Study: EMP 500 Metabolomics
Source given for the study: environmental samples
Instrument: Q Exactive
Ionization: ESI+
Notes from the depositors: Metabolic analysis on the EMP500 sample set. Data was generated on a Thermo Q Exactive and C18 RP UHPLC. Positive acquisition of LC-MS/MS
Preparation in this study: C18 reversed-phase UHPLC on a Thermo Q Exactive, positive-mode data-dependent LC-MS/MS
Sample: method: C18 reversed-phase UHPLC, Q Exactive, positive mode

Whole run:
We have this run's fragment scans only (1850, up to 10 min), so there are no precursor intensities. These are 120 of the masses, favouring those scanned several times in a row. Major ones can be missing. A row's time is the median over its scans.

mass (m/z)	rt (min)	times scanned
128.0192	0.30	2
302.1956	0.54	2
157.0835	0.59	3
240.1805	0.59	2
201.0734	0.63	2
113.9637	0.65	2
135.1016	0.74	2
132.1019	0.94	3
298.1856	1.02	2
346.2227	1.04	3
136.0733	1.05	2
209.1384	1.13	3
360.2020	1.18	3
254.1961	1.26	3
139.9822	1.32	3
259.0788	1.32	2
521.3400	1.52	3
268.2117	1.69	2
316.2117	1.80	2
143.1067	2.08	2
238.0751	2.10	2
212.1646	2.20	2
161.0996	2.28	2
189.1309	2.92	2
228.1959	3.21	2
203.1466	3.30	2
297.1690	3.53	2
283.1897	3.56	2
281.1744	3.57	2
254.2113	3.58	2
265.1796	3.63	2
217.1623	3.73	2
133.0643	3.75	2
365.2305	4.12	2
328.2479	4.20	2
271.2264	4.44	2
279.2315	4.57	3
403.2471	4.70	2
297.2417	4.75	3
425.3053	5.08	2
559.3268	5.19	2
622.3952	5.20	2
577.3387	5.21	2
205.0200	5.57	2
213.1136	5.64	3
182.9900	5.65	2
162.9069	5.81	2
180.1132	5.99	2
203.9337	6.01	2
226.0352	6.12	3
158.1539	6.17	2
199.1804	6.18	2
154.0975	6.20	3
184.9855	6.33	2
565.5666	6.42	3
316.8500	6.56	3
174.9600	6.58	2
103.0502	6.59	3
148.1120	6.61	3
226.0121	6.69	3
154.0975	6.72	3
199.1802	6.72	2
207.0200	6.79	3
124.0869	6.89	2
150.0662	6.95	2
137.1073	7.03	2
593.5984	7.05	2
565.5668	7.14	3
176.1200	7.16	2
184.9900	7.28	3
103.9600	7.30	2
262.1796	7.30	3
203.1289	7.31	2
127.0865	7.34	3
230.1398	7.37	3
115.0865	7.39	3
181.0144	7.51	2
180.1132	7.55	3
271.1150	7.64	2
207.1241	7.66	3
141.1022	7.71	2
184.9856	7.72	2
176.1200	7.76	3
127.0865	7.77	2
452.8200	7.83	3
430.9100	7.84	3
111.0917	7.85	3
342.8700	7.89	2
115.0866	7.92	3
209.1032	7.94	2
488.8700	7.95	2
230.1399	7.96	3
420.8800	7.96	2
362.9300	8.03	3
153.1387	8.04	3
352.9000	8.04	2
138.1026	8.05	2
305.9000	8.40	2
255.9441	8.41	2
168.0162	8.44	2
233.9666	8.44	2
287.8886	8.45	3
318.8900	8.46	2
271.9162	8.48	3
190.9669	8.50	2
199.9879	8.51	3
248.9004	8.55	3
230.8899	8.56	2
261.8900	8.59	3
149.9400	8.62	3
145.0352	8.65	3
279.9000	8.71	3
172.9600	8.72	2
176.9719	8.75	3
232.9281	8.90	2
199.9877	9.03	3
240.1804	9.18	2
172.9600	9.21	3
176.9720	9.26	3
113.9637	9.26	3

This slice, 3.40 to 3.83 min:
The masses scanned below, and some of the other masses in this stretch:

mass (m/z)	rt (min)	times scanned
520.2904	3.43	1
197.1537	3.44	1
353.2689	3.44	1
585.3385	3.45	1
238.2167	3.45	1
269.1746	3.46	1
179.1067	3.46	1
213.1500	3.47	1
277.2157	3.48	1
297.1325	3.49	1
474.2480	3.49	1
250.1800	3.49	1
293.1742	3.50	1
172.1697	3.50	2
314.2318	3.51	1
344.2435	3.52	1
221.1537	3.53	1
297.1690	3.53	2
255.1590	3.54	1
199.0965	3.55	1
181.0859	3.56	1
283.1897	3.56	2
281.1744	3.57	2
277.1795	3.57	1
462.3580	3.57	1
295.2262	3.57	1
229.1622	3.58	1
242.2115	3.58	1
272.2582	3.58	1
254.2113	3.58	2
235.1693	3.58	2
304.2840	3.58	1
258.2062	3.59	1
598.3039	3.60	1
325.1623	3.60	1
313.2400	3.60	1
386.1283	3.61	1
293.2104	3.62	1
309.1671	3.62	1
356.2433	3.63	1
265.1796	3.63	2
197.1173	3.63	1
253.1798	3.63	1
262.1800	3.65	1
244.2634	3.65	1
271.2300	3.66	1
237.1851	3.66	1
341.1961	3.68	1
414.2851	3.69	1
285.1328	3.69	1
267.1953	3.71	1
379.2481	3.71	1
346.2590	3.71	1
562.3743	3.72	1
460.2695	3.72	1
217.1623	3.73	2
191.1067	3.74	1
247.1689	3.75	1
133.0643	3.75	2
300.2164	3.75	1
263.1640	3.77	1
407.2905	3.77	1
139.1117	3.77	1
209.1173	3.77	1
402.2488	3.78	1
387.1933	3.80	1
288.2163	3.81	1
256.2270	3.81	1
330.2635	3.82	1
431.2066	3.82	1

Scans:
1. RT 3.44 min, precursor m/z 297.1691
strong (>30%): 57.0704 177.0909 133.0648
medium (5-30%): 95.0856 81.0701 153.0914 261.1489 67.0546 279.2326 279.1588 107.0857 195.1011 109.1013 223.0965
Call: Ion formula C16H25O5+; adduct and structure open.
Annotated peaks: m/z 57.0704 C4H9+; m/z 67.0546 C5H7+; m/z 81.0701 C6H9+; m/z 95.0856 C7H11+; m/z 107.0857 C8H11+; m/z 109.1013 C8H13+; m/z 133.0648 C9H9O+; m/z 153.0914 C9H13O2+; m/z 177.0909 C11H13O2+; m/z 195.1011 C11H15O3+; m/z 223.0965 C12H15O4+ loss of C4H10O; m/z 261.1489 C16H21O3+ loss of 2 H2O; m/z 279.1588 C16H23O4+ loss of H2O

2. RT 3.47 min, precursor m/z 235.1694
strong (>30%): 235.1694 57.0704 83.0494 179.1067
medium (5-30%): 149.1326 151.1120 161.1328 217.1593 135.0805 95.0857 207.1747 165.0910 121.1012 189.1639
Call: Ion formula C15H23O2+; adduct and structure open. May be an in-source fragment.
Annotated peaks: m/z 57.0704 C4H9+; m/z 83.0494 C5H7O+; m/z 95.0857 C7H11+; m/z 121.1012 C9H13+; m/z 135.0805 C9H11O+; m/z 149.1326 C11H17+ loss of C4H6O2; m/z 151.1120 C10H15O+ loss of C5H8O; m/z 161.1328 C12H17+ loss of C3H6O2; m/z 165.0910 C10H13O2+ loss of C5H10; m/z 179.1067 C11H15O2+ loss of C4H8; m/z 189.1639 C14H21+ loss of CH2O2; m/z 207.1747 C14H23O+ loss of CO; m/z 217.1593 C15H21O+ loss of H2O; m/z 235.1694 precursor

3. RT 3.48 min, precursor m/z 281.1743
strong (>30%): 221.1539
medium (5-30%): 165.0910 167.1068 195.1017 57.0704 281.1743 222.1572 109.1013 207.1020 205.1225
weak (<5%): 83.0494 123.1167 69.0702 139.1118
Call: Ion formula C16H25O4+; adduct and structure open.
Annotated peaks: m/z 57.0704 C4H9+; m/z 83.0494 C5H7O+; m/z 109.1013 C8H13+; m/z 123.1167 C9H15+; m/z 165.0910 C10H13O2+; m/z 167.1068 C10H15O2+; m/z 195.1017 C11H15O3+ loss of C5H10O; m/z 205.1225 C13H17O2+ loss of C3H8O2; m/z 207.1020 C12H15O3+ loss of C4H10O; m/z 221.1539 C14H21O2+ loss of C2H4O2; m/z 281.1743 precursor

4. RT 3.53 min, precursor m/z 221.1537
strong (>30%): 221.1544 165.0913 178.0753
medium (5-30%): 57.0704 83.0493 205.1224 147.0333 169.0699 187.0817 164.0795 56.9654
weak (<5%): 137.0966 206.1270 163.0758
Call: Ion C14H21O2+, likely [M+H]+ of C14H20O2; structure open.
Annotated peaks: m/z 57.0704 C4H9+; m/z 83.0493 C5H7O+; m/z 137.0966 C9H13O+ loss of C5H8O; m/z 163.0758 C10H11O2+ loss of C4H10; m/z 165.0913 C10H13O2+ loss of C4H8; m/z 205.1224 C13H17O2+ loss of CH4; m/z 221.1544 precursor

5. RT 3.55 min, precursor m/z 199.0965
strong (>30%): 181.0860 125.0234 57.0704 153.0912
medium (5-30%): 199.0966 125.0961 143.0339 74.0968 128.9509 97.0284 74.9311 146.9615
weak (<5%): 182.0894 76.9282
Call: Ion formula C10H15O4+; adduct and structure open.
Annotated peaks: m/z 57.0704 C4H9+; m/z 97.0284 C5H5O2+; m/z 125.0234 C6H5O3+ loss of C4H10O; m/z 125.0961 C8H13O+ loss of C2H2O3; m/z 143.0339 C6H7O4+ loss of C4H8; m/z 153.0912 C9H13O2+ loss of CH2O2; m/z 181.0860 C10H13O3+ loss of H2O; m/z 199.0966 precursor

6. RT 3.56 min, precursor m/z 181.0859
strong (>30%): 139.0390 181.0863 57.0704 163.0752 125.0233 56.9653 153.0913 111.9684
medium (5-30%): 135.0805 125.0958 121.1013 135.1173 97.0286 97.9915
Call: Ion formula C10H13O3+; adduct and structure open.
Annotated peaks: m/z 57.0704 C4H9+; m/z 97.0286 C5H5O2+ loss of C5H8O; m/z 125.0233 C6H5O3+ loss of C4H8; m/z 125.0958 C8H13O+ loss of C2O2; m/z 135.0805 C9H11O+ loss of CH2O2; m/z 139.0390 C7H7O3+ loss of C3H6; m/z 153.0913 C9H13O2+ loss of CO; m/z 163.0752 C10H11O2+ loss of H2O; m/z 181.0863 precursor

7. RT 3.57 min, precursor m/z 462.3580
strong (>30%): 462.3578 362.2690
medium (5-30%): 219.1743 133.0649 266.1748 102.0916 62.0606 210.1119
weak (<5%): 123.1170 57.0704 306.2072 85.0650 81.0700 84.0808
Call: Ion C28H48NO4+, likely [M+H]+ of C28H47NO4; structure open.
Annotated peaks: m/z 57.0704 C4H9+; m/z 62.0606 C2H8NO+; m/z 81.0700 C6H9+; m/z 84.0808 C5H10N+; m/z 85.0650 C5H9O+; m/z 102.0916 C5H12NO+; m/z 123.1170 C9H15+; m/z 133.0649 C9H9O+; m/z 210.1119 C11H16NO3+; m/z 219.1743 C15H23O+; m/z 266.1748 C15H24NO3+; m/z 306.2072 C18H28NO3+; m/z 362.2690 C22H36NO3+; m/z 462.3578 precursor
Structure candidates for C28H47NO4 [M+H]+, most likely first: CC(C)(C)c1cc(CCC(=O)OCCN2C(C)(C)CC(O)CC2(C)C)cc(C(C)(C)C)c1O (in silico) (18%); CC(C)(C)c1cc(CCC(=O)OC2CC(C)(C)N(CCO)C(C)(C)C2)cc(C(C)(C)C)c1O (6%); CCCCc1cc(CCC(=O)OCCN2C(C)(C)CC(O)CC2(C)C)cc(CCCC)c1O (5%); none of these (71%)

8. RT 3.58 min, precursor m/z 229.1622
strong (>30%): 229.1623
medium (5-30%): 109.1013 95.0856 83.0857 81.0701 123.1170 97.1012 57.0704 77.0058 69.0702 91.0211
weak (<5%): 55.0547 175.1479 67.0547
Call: Ion C13H25OS+, likely [M+H]+ of C13H24OS; structure open.
Annotated peaks: m/z 55.0547 C4H7+; m/z 57.0704 C4H9+; m/z 67.0547 C5H7+; m/z 69.0702 C5H9+; m/z 77.0058 C2H5OS+; m/z 81.0701 C6H9+; m/z 83.0857 C6H11+; m/z 91.0211 C3H7OS+; m/z 95.0856 C7H11+; m/z 97.1012 C7H13+; m/z 109.1013 C8H13+; m/z 123.1170 C9H15+; m/z 175.1479 C13H19+; m/z 229.1623 precursor

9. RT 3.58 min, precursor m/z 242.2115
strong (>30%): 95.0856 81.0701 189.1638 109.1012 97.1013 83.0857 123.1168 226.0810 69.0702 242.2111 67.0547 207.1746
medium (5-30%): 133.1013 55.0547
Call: Ion formula C14H28NO2+; adduct and structure open.
Annotated peaks: m/z 55.0547 C4H7+; m/z 67.0547 C5H7+; m/z 69.0702 C5H9+; m/z 81.0701 C6H9+; m/z 83.0857 C6H11+; m/z 95.0856 C7H11+; m/z 97.1013 C7H13+; m/z 109.1012 C8H13+; m/z 123.1168 C9H15+; m/z 133.1013 C10H13+; m/z 189.1638 C14H21+ loss of 2 H2O + NH3; m/z 207.1746 C14H23O+ loss of H2O + NH3; m/z 242.2111 precursor

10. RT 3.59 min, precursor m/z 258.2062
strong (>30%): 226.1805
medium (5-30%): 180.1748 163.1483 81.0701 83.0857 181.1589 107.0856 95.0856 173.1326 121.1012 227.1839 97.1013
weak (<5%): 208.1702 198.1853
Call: Ion C14H28NO3+, likely [M+H]+ of C14H27NO3; structure open. Class: Fatty Acyls.
Annotated peaks: m/z 81.0701 C6H9+; m/z 83.0857 C6H11+; m/z 95.0856 C7H11+; m/z 97.1013 C7H13+; m/z 107.0856 C8H11+; m/z 121.1012 C9H13+; m/z 163.1483 C12H19+; m/z 173.1326 C13H17+; m/z 180.1748 C12H22N+ loss of C2H6O3; m/z 181.1589 C12H21O+ loss of C2H7NO2; m/z 198.1853 C12H24NO+ loss of C2H4O2; m/z 208.1702 C13H22NO+; m/z 226.1805 C13H24NO2+ loss of CH4O
Structure candidates for C14H27NO3 [M+H]+, most likely first: COC(=O)CCCCCCCCCCCC(N)=O (in silico) (9%); 14-amino-14-oxotetradecanoic acid, NC(=O)CCCCCCCCCCCCC(=O)O (in silico) (3%); none of these (88%)

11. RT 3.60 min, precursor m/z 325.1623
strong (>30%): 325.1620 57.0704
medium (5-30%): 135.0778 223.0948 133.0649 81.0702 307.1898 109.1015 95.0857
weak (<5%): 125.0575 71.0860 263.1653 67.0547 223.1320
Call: Ion C15H26NaO6+, likely [M+Na]+ of C15H26O6; structure open.
Annotated peaks: m/z 57.0704 C4H9+; m/z 67.0547 C5H7+; m/z 71.0860 C5H11+; m/z 81.0702 C6H9+; m/z 95.0857 C7H11+; m/z 109.1015 C8H13+; m/z 125.0575 C5H10NaO2+; m/z 133.0649 C9H9O+; m/z 135.0778 C7H12NaO+; m/z 223.0948 C10H16NaO4+; m/z 223.1320 C13H19O3+; m/z 325.1620 precursor

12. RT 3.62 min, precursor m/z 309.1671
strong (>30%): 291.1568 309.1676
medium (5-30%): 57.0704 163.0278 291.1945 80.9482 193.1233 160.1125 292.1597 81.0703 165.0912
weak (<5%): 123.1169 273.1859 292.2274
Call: Ion C15H26NaO5+, likely [M+Na]+ of C15H26O5; structure open.
Annotated peaks: m/z 57.0704 C4H9+; m/z 81.0703 C6H9+; m/z 165.0912 C10H13O2+; m/z 193.1233 C12H17O2+; m/z 291.1568 C15H24NaO4+ loss of H2O; m/z 309.1676 precursor

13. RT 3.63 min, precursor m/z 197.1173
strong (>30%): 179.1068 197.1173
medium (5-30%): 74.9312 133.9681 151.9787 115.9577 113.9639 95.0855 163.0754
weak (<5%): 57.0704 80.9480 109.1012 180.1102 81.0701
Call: Ion C11H17O3+, likely [M+H]+ of C11H16O3; structure open.
Annotated peaks: m/z 57.0704 C4H9+; m/z 95.0855 C7H11+; m/z 109.1012 C8H13+ loss of C3H4O3; m/z 163.0754 C10H11O2+; m/z 179.1068 C11H15O2+ loss of H2O; m/z 197.1173 precursor

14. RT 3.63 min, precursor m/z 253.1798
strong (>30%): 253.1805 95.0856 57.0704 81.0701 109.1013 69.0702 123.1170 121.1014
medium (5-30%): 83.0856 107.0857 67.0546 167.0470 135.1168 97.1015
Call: Ion C15H25O3+, likely [M+H]+ of C15H24O3; structure open.
Annotated peaks: m/z 57.0704 C4H9+; m/z 67.0546 C5H7+; m/z 69.0702 C5H9+; m/z 81.0701 C6H9+; m/z 83.0856 C6H11+; m/z 95.0856 C7H11+; m/z 97.1015 C7H13+; m/z 107.0857 C8H11+; m/z 109.1013 C8H13+; m/z 121.1014 C9H13+; m/z 123.1170 C9H15+; m/z 135.1168 C10H15+; m/z 253.1805 precursor

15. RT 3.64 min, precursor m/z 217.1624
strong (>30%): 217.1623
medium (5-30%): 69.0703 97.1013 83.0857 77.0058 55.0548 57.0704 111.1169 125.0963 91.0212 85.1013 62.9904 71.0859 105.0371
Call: Ion C12H25OS+, likely [M+H]+ of C12H24OS; structure open.
Annotated peaks: m/z 55.0548 C4H7+; m/z 57.0704 C4H9+; m/z 62.9904 CH3OS+; m/z 69.0703 C5H9+; m/z 71.0859 C5H11+; m/z 77.0058 C2H5OS+; m/z 83.0857 C6H11+; m/z 85.1013 C6H13+; m/z 91.0212 C3H7OS+; m/z 97.1013 C7H13+; m/z 105.0371 C4H9OS+; m/z 111.1169 C8H15+; m/z 125.0963 C8H13O+; m/z 217.1623 precursor
Structure candidates for C12H24OS [M+H]+, most likely first: CCCCCCCCCCCC=S=O (in silico) (10%); none of these (90%)

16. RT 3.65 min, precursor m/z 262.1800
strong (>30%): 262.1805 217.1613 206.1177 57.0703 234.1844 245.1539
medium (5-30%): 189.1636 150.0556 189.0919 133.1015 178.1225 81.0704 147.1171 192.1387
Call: Ion C16H24NO2+, likely [M+H]+ of C16H23NO2; structure open.
Annotated peaks: m/z 57.0703 C4H9+; m/z 81.0704 C6H9+; m/z 133.1015 C10H13+; m/z 147.1171 C11H15+; m/z 150.0556 C8H8NO2+; m/z 178.1225 C11H16NO+ loss of C5H8O; m/z 189.0919 C12H13O2+ loss of C4H11N; m/z 189.1636 C14H21+ loss of C2H3NO2; m/z 192.1387 C12H18NO+ loss of C4H6O; m/z 206.1177 C12H16NO2+ loss of C4H8; m/z 234.1844 C15H24NO+ loss of CO; m/z 245.1539 C16H21O2+ loss of NH3; m/z 262.1805 precursor
Structure candidates for C16H23NO2 [M+H]+, most likely first: CC(C)(C)C1=CC(=CC(N)=O)C=C(C(C)(C)C)C1=O (22%); none of these (78%)

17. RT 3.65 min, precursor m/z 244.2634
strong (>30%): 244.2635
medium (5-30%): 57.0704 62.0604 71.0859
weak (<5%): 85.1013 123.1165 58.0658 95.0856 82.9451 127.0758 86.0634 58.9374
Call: Ion formula C15H34NO+; adduct and structure open.
Annotated peaks: m/z 57.0704 C4H9+; m/z 58.0658 C3H8N+; m/z 62.0604 C2H8NO+; m/z 71.0859 C5H11+; m/z 85.1013 C6H13+; m/z 95.0856 C7H11+; m/z 123.1165 C9H15+; m/z 244.2635 precursor

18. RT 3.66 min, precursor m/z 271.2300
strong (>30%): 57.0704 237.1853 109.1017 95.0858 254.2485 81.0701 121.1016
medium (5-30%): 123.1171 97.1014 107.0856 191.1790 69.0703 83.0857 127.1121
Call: Small ions: 69.0703 C5H9+, 57.0704 C4H9+.

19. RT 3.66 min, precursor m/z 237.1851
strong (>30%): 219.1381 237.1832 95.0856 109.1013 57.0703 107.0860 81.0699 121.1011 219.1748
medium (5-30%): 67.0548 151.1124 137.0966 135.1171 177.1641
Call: Neutral losses: H2O to 219.1748, C2H4O2 to 177.1641. Small ions: 151.1124 C10H15O+, 137.0966 C9H13O+, 135.1171 C10H15+, 121.1011 C9H13+, 109.1013 C8H13+, 107.0860 C8H11+, 95.0856 C7H11+, 81.0699 C6H9+, 67.0548 C5H7+, 57.0703 C4H9+.

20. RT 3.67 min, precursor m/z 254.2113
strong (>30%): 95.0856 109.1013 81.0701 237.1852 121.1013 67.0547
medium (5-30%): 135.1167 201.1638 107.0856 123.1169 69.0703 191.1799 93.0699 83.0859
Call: Ion formula C15H28NO2+; adduct and structure open.
Annotated peaks: m/z 67.0547 C5H7+; m/z 69.0703 C5H9+; m/z 81.0701 C6H9+; m/z 83.0859 C6H11+; m/z 93.0699 C7H9+; m/z 95.0856 C7H11+; m/z 107.0856 C8H11+; m/z 109.1013 C8H13+; m/z 121.1013 C9H13+; m/z 123.1169 C9H15+; m/z 135.1167 C10H15+; m/z 191.1799 C14H23+ loss of CH5NO2; m/z 201.1638 C15H21+ loss of 2 H2O + NH3; m/z 237.1852 C15H25O2+ loss of NH3

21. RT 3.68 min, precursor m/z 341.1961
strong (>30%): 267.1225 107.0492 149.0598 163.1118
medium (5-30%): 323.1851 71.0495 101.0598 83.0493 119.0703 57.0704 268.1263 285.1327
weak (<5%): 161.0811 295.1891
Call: Ion formula C18H29O6+; adduct and structure open. Class: Benzene and substituted derivatives.
Annotated peaks: m/z 57.0704 C4H9+; m/z 71.0495 C4H7O+; m/z 83.0493 C5H7O+; m/z 101.0598 C5H9O2+; m/z 107.0492 C7H7O+; m/z 119.0703 C5H11O3+; m/z 149.0598 C9H9O2+; m/z 161.0811 C7H13O4+; m/z 163.1118 C11H15O+; m/z 267.1225 C14H19O5+ loss of C4H10O; m/z 285.1327 C14H21O6+ loss of C4H8; m/z 323.1851 C18H27O5+ loss of H2O

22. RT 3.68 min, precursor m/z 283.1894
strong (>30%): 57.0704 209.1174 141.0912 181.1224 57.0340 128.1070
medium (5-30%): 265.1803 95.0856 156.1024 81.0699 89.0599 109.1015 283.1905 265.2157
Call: Ion C16H27O4+, likely [M+H]+ of C16H26O4; structure open.
Annotated peaks: m/z 57.0340 C3H5O+; m/z 57.0704 C4H9+; m/z 81.0699 C6H9+; m/z 95.0856 C7H11+; m/z 109.1015 C8H13+; m/z 141.0912 C8H13O2+; m/z 181.1224 C11H17O2+; m/z 209.1174 C12H17O3+ loss of C4H10O; m/z 265.1803 C16H25O3+ loss of H2O; m/z 283.1905 precursor

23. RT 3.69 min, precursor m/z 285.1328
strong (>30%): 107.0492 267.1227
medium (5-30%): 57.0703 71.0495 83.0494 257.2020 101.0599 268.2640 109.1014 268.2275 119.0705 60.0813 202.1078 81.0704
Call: Ion C14H21O6+, likely [M+H]+ of C14H20O6; structure open. Class: Fatty Acyls.
Annotated peaks: m/z 57.0703 C4H9+; m/z 71.0495 C4H7O+; m/z 81.0704 C6H9+; m/z 83.0494 C5H7O+; m/z 101.0599 C5H9O2+; m/z 107.0492 C7H7O+; m/z 109.1014 C8H13+; m/z 119.0705 C5H11O3+; m/z 267.1227 C14H19O5+ loss of H2O
Structure candidates for C14H20O6 [M+H]+, most likely first: O=C(CCc1ccc(O)cc1)OCC(CO)(CO)CO (in silico) (18%); none of these (82%)

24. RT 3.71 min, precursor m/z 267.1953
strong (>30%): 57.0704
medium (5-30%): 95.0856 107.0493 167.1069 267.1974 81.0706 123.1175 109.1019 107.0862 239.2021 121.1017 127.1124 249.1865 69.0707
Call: Ion formula C16H27O3+; adduct and structure open.
Annotated peaks: m/z 57.0704 C4H9+; m/z 69.0707 C5H9+; m/z 81.0706 C6H9+; m/z 95.0856 C7H11+; m/z 107.0493 C7H7O+; m/z 107.0862 C8H11+; m/z 109.1019 C8H13+; m/z 121.1017 C9H13+; m/z 123.1175 C9H15+; m/z 127.1124 C8H15O+; m/z 167.1069 C10H15O2+; m/z 239.2021 C15H27O2+ loss of CO; m/z 249.1865 C16H25O2+ loss of H2O; m/z 267.1974 precursor

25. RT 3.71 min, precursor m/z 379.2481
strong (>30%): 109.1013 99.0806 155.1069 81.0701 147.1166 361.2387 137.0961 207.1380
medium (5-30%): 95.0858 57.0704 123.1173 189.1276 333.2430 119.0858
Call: Ion formula C22H35O5+; adduct and structure open.
Annotated peaks: m/z 57.0704 C4H9+; m/z 81.0701 C6H9+; m/z 95.0858 C7H11+; m/z 99.0806 C6H11O+; m/z 109.1013 C8H13+; m/z 119.0858 C9H11+; m/z 123.1173 C9H15+; m/z 137.0961 C9H13O+; m/z 147.1166 C11H15+; m/z 155.1069 C9H15O2+; m/z 189.1276 C13H17O+; m/z 207.1380 C13H19O2+; m/z 333.2430 C21H33O3+ loss of CH2O2; m/z 361.2387 C22H33O4+ loss of H2O

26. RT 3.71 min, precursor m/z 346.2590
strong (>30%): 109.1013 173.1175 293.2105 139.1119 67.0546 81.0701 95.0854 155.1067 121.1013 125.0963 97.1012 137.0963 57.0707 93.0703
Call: Ion C18H36NO5+, likely [M+NH4]+ of C18H32O5; structure open.
Annotated peaks: m/z 57.0707 C4H9+; m/z 67.0546 C5H7+; m/z 81.0701 C6H9+; m/z 93.0703 C7H9+; m/z 95.0854 C7H11+; m/z 97.1012 C7H13+; m/z 109.1013 C8H13+; m/z 121.1013 C9H13+; m/z 125.0963 C8H13O+; m/z 137.0963 C9H13O+; m/z 139.1119 C9H15O+; m/z 155.1067 C9H15O2+; m/z 173.1175 C9H17O3+; m/z 293.2105 C18H29O3+ loss of 2 H2O + NH3

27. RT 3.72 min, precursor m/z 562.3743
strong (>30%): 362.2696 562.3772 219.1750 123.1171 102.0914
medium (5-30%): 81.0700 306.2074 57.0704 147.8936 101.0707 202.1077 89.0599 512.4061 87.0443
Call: Tentative composition C32H52NO7+.
Annotated peaks: m/z 57.0704 C4H9+; m/z 81.0700 C6H9+; m/z 87.0443 C4H7O2+; m/z 102.0914 C5H12NO+; m/z 123.1171 C9H15+; m/z 202.1077 C9H16NO4+; m/z 219.1750 C15H23O+; m/z 306.2074 C18H28NO3+; m/z 362.2696 C22H36NO3+; m/z 562.3772 precursor
Structure candidates for C32H51NO7 [M+H]+, most likely first: CC(C)(C)c1cc(CCC(=O)OCCN2C(C)(C)CC(OC(=O)CCC(=O)O)CC2(C)C)cc(C(C)(C)C)c1O (in silico) (19%); none of these (81%)

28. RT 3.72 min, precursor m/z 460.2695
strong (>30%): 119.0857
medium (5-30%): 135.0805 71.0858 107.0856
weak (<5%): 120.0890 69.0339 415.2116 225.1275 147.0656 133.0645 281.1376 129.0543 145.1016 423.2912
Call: Ion formula C26H38NO6+; adduct and structure open. This scan alone may not settle the call.
Annotated peaks: m/z 71.0858 C5H11+; m/z 107.0856 C8H11+; m/z 119.0857 C9H11+; m/z 135.0805 C9H11O+

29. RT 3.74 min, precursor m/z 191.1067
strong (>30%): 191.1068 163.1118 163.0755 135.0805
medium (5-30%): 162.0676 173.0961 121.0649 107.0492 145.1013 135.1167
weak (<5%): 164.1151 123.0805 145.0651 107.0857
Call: Ion formula C12H15O2+; adduct and structure open.
Annotated peaks: m/z 107.0492 C7H7O+ loss of C5H8O; m/z 107.0857 C8H11+ loss of C4H4O2; m/z 121.0649 C8H9O+ loss of C4H6O; m/z 123.0805 C8H11O+ loss of C4H4O; m/z 135.0805 C9H11O+ loss of C3H4O; m/z 135.1167 C10H15+ loss of C2O2; m/z 145.0651 C10H9O+ loss of C2H6O; m/z 145.1013 C11H13+ loss of CH2O2; m/z 162.0676 C10H10O2+•; m/z 163.0755 C10H11O2+ loss of C2H4; m/z 163.1118 C11H15O+ loss of CO; m/z 173.0961 C12H13O+ loss of H2O; m/z 191.1068 precursor

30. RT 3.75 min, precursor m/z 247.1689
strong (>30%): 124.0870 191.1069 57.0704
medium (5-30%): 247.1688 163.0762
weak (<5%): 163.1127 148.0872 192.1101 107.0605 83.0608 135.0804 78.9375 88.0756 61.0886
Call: Tentative composition C16H23O2+.
Annotated peaks: m/z 57.0704 C4H9+; m/z 163.0762 C10H11O2+ loss of C6H12; m/z 191.1069 C12H15O2+ loss of C4H8; m/z 247.1688 precursor

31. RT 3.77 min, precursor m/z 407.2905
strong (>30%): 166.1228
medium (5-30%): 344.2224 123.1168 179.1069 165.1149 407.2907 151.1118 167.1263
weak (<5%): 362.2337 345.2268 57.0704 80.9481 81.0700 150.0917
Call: Candidate ion formulas, none certain: C23H39N2O4+ 0.84. If right, neutral C23H38N2O4, [M+H]+. Assuming C23H39N2O4+: assigned product ions: 344.2224 C21H30NO3+, 179.1069 C11H15O2+, 166.1228 C10H16NO+, 151.1118 C10H15O+, 123.1168 C9H15+.

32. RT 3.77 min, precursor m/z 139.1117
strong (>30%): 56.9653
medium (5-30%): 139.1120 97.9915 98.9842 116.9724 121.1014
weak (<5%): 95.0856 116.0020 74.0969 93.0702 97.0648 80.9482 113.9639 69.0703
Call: Ion formula C9H15O+; adduct and structure open. This scan alone may not settle the call. Much of the strong signal is not assigned to this ion.

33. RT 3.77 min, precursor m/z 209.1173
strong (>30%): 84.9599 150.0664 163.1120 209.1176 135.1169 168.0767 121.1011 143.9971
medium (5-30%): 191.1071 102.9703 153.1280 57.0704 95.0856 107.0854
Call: Ion formula C12H17O3+; adduct and structure open. This scan alone may not settle the call.

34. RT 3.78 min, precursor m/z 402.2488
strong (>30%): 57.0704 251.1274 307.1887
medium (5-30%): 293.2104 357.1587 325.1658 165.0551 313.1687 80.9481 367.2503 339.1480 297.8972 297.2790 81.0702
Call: Small ions: 81.0702 C6H9+, 57.0704 C4H9+.

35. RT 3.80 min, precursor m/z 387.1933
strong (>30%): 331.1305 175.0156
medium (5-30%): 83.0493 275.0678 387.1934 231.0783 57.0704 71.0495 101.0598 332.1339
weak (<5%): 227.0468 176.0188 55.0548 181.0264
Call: Tentative composition C21H27N2O5+.
Annotated peaks: m/z 57.0704 C4H9+; m/z 71.0495 C4H7O+; m/z 83.0493 C5H7O+; m/z 101.0598 C5H9O2+; m/z 275.0678 C13H11N2O5+; m/z 331.1305 C17H19N2O5+ loss of C4H8; m/z 387.1934 precursor

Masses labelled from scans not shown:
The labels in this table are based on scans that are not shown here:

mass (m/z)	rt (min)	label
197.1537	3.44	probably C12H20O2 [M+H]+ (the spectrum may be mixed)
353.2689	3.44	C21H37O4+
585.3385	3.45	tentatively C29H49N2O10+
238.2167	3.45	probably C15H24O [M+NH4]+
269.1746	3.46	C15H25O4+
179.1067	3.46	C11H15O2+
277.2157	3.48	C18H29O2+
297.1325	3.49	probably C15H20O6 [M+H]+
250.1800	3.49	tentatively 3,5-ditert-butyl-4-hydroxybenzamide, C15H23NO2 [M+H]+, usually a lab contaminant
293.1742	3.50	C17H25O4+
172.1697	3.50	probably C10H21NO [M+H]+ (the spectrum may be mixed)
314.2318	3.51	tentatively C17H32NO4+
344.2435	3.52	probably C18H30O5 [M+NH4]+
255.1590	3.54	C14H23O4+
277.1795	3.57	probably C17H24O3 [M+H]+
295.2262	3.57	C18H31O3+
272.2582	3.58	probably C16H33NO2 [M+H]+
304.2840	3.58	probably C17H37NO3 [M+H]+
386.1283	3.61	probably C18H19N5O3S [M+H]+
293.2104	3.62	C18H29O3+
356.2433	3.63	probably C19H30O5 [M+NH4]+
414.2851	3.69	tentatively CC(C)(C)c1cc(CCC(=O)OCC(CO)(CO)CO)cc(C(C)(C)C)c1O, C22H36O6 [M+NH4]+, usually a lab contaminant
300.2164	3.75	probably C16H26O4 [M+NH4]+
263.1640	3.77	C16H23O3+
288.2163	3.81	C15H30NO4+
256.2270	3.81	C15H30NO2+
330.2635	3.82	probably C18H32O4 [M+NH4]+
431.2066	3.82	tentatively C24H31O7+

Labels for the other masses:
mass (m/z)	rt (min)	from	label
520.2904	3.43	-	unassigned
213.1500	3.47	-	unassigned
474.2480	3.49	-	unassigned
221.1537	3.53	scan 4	probably C14H20O2 [M+H]+
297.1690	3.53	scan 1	C16H25O5+
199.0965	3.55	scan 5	C10H15O4+
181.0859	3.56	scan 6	C10H13O3+
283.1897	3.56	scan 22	probably C16H26O4 [M+H]+
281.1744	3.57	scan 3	C16H25O4+
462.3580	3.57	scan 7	probably C28H47NO4 [M+H]+
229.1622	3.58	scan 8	probably C13H24OS [M+H]+
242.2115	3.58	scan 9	C14H28NO2+
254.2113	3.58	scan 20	C15H28NO2+
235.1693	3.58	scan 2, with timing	probably [M+H-H2O]+ of the molecule that gives 253.1798 (C15H24O3)
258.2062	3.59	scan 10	probably C14H27NO3 [M+H]+
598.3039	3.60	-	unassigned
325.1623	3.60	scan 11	probably C15H26O6 [M+Na]+
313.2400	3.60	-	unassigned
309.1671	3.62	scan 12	probably C15H26O5 [M+Na]+
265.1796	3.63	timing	probably [M+H-H2O]+ of the molecule that gives 283.1897 (C16H26O4)
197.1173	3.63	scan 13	probably C11H16O3 [M+H]+
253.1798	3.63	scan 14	probably C15H24O3 [M+H]+
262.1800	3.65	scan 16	probably C16H23NO2 [M+H]+
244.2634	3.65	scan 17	C15H34NO+
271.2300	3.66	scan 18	unassigned
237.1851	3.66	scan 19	unassigned
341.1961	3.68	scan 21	C18H29O6+
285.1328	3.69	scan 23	probably C14H20O6 [M+H]+
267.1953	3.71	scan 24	C16H27O3+
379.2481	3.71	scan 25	C22H35O5+
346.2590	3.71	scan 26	probably C18H32O5 [M+NH4]+
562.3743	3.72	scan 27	tentatively C32H52NO7+
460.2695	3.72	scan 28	probably C26H38NO6+
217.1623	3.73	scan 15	probably C12H24OS [M+H]+
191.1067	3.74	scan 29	C12H15O2+
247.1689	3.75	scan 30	tentatively C16H23O2+
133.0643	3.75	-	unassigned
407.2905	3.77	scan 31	unassigned
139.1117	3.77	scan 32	probably C9H15O+ (the spectrum may be mixed)
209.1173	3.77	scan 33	probably C12H17O3+
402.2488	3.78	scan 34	unassigned
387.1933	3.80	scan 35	tentatively C21H27N2O5+

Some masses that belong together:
- At 3.56 min, 2 masses probably come from one molecule, C16H26O4: 283.1897 [M+H]+ and 265.1796 [M+H-H2O]+.
- At 3.63 min, 2 masses probably come from one molecule, C15H24O3: 253.1798 [M+H]+ and 235.1693 [M+H-H2O]+.